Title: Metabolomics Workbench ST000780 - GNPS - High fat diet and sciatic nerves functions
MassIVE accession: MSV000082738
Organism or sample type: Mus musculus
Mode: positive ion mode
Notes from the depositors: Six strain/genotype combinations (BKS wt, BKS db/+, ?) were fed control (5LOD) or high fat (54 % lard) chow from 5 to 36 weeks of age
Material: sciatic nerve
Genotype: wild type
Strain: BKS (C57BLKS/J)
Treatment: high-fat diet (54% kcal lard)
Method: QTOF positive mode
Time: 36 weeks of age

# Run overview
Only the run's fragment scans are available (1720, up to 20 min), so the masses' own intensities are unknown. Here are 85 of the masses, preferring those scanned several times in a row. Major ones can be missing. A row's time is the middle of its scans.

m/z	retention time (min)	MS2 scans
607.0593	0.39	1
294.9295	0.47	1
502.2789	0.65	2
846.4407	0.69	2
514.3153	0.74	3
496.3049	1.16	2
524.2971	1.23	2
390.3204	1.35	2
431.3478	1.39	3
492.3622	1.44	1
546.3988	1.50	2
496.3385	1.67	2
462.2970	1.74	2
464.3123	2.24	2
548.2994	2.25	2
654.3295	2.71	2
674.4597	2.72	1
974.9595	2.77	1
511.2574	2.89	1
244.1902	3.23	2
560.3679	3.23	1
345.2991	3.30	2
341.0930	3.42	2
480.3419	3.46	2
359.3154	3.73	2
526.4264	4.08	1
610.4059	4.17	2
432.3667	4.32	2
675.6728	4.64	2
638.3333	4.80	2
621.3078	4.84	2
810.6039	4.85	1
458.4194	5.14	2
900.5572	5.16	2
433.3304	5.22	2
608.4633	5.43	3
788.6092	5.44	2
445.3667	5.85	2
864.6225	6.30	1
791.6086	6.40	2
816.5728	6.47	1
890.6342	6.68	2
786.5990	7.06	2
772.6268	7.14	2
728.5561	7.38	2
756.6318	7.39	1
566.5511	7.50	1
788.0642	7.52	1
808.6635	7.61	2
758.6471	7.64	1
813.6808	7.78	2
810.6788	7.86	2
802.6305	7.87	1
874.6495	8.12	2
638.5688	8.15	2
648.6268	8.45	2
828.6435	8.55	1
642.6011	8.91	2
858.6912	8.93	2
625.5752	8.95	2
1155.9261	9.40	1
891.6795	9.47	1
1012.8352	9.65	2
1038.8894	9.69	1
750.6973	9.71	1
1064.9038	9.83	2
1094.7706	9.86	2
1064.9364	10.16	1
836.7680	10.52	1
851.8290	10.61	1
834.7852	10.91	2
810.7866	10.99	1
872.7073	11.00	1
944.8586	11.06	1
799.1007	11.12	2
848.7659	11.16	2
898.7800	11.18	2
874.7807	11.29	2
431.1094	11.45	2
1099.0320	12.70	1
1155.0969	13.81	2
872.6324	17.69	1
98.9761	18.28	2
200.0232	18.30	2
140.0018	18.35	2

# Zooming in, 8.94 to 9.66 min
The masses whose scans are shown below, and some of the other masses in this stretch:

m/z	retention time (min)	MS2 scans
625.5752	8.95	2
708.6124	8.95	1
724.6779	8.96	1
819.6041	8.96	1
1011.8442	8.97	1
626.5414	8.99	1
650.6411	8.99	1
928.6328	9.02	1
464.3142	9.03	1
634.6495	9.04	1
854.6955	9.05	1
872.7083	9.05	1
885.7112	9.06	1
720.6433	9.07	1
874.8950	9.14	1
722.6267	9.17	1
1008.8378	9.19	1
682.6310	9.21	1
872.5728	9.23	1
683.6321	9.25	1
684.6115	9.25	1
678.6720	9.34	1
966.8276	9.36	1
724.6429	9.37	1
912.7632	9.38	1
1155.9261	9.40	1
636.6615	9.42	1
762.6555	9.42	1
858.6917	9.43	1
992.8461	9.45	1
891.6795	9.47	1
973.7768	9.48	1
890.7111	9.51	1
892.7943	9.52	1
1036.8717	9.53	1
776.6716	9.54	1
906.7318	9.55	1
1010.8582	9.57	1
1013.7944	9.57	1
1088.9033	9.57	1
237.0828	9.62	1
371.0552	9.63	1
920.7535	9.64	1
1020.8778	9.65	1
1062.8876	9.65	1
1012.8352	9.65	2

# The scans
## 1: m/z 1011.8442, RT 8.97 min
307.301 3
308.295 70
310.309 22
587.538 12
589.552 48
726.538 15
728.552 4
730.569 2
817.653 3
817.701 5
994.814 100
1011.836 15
Ion C59H116N2O8P+, likely [M+NH4]+ of C59H112NO8P; structure open. (p = 0.75).
Fragment ions: 308.295 C20H38NO+; 310.309 C20H40NO+
Structure candidates for C59H112NO8P [M+NH4]+, most likely first: 0.27 CCCCCC=CCC=CCCCCCCCC(=O)OC(COCCCCCCCCCCCCCCCCCC)COP(=O)(O)OCCNC(=O)CCCCCCCC=CCCCCCCCC; 0.73 not listed

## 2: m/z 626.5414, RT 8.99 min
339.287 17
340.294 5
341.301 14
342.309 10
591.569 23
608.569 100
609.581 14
Likely inorganic or metal-containing ion. (p = 0.80)

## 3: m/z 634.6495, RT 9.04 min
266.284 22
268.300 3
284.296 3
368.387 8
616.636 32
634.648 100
Composition C42H84NO2+; not identified further. (p = 1.00).
Fragment ions: 266.284 C18H36N+; 268.300 C18H38N+; 284.296 C18H38NO+; 368.387 C24H50NO+; 634.648 C42H84NO2+ precursor

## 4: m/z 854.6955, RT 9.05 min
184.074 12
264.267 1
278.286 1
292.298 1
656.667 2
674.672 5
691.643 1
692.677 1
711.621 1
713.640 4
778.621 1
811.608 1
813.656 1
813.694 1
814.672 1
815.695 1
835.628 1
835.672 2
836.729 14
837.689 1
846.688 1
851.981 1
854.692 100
Lipid: PC O-42:3 (C50H96NO7P, [M+H]+). Sum composition; the individual chains are not resolved.
Fragment ions: 184.074 C5H15NO4P+; 278.286 C19H36N+; 691.643 C48H83O2+; 814.672 C47H93NO7P+ (loss of C3H4); 815.695 C48H96O7P+ (loss of C2HN)

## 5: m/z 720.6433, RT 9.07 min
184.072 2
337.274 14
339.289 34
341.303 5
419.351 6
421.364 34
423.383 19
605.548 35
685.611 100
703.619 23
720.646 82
Precursor loses NH3 to 703.619, H2O + NH3 to 685.611. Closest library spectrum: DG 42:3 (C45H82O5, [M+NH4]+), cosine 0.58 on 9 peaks; too weak to name it.

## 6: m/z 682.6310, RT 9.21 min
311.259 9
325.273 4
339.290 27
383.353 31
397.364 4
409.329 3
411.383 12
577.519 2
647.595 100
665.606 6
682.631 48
diacylglycerol; DG 39:1; C42H80O5; [M+NH4]+. Only the total of carbons and double bonds is known.
Fragment ions: 311.259 C19H35O3+; 339.290 C21H39O3+; 383.353 C24H47O3+; 411.383 C26H51O3+; 647.595 C42H79O4+ (loss of H2O + NH3); 665.606 C42H81O5+ (loss of NH3); 682.631 C42H84NO5+ precursor

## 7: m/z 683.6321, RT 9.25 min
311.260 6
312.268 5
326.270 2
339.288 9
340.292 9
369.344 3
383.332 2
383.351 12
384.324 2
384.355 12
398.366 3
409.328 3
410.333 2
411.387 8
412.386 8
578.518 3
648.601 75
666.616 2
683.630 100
Best ion formula, uncertain: C42H84NO5+. What was isolated is the M+1 isotope of that ion.

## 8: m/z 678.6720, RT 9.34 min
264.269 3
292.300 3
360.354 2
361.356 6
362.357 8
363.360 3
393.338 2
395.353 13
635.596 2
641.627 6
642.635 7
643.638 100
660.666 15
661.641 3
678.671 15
A weak lead: Cer 44:1;O2, C44H87NO3, [M+H]+. (p = 0.65).
Fragment ions: 395.353 C25H47O3+; 643.638 C44H83O2+ (loss of H2O + NH3); 660.666 C44H86NO2+ (loss of H2O); 678.671 C44H88NO3+ precursor

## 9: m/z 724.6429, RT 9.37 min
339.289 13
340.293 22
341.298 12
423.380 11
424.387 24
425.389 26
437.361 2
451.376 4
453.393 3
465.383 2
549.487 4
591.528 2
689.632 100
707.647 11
Best ion formula, uncertain: C44H86NO6+. (p = 0.89). Class: Glycerolipids.
Fragment ions: 339.289 C21H39O3+; 549.487 C35H65O4+; 689.632 C44H83NO4+•

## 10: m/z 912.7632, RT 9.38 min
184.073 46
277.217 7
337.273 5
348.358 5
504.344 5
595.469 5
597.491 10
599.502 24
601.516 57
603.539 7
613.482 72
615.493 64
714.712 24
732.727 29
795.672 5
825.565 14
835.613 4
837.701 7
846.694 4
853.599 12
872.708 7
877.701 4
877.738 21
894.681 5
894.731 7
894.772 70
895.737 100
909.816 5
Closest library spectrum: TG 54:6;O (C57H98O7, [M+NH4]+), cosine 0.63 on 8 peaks; too weak to name it.

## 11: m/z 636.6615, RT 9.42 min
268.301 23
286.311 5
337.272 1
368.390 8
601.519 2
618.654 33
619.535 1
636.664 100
Tentatively N-[(2S,3R)-3-hydroxyoctadecan-2-yl]tetracosanamide, CCCCCCCCCCCCCCCCCCCCCCCC(=O)NC(C)C(O)CCCCCCCCCCCCCCC or a related isomer (C42H85NO2, [M+H]+). (p = 0.53).
Fragment ions: 268.301 C18H38N+; 286.311 C18H40NO+; 368.390 C24H50NO+; 618.654 C42H84NO+ (loss of H2O); 636.664 C42H86NO2+ precursor

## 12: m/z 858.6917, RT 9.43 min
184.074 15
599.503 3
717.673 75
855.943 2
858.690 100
Formula only (level 4): ion C49H97NO8P+; adduct uncertain.
Fragment ions: 184.074 C5H15NO4P+; 858.690 C49H97NO8P+ precursor

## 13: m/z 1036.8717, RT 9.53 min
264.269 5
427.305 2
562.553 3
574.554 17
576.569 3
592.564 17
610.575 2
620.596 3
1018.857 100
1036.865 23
Ion C62H118NO10+, likely [M+H]+ of C62H117NO10; structure open.

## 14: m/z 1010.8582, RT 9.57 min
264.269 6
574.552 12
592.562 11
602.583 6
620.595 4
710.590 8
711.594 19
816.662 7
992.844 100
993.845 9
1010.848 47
Best ion formula, uncertain: C60H116NO10+. This scan alone may not settle the call.

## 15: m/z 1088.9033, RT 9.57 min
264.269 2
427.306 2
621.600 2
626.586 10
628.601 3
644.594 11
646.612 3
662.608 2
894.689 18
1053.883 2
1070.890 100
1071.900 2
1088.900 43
Best ion formula, uncertain: C66H122NO10+.

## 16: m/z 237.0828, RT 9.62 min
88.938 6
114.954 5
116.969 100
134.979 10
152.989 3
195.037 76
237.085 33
Likely inorganic or metal-containing ion. (p = 0.93)

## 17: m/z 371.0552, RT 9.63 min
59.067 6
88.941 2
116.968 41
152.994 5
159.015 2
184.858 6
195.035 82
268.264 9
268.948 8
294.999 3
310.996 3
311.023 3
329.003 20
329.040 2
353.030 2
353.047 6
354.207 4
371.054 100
Likely metal adduct ion. (p = 0.78)

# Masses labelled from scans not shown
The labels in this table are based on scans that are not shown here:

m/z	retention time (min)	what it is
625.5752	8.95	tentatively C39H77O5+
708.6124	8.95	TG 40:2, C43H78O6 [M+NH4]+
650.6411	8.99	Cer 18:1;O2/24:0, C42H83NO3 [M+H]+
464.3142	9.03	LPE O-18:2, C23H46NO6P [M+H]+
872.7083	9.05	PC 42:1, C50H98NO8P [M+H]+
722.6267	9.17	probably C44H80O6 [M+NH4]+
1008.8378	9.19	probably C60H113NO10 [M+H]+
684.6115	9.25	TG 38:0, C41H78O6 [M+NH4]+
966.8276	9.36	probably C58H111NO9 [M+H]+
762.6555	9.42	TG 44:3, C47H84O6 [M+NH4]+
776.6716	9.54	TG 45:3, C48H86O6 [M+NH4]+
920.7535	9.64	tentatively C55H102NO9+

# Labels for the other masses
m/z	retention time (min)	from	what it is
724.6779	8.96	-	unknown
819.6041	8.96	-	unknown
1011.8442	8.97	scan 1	probably C59H112NO8P [M+NH4]+
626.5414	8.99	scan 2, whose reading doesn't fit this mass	unknown
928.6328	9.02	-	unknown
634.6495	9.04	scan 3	C42H84NO2+
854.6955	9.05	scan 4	PC O-42:3, C50H96NO7P [M+H]+
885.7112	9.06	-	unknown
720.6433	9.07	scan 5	unknown
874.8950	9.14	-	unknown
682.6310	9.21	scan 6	DG 39:1, C42H80O5 [M+NH4]+
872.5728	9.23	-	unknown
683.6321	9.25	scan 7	perhaps an isotope peak of C42H84NO5+
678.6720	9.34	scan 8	tentatively Cer 44:1;O2, C44H87NO3 [M+H]+
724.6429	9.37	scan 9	tentatively C44H86NO6+
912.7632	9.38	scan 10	unknown
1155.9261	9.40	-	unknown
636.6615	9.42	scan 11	tentatively N-[(2S,3R)-3-hydroxyoctadecan-2-yl]tetracosanamide or an isomer, C42H85NO2 [M+H]+
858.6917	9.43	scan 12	C49H97NO8P+
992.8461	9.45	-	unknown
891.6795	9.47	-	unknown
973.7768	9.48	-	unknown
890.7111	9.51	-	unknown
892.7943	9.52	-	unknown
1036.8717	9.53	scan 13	probably C62H117NO10 [M+H]+
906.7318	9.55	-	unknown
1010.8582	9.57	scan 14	tentatively C60H116NO10+
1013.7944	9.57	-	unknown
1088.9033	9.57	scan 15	tentatively C66H122NO10+
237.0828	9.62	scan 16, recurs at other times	probably an inorganic or metal-containing ion (perhaps background, or a peak's tail)
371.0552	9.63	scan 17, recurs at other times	probably a metal adduct ion (perhaps background, or a peak's tail)
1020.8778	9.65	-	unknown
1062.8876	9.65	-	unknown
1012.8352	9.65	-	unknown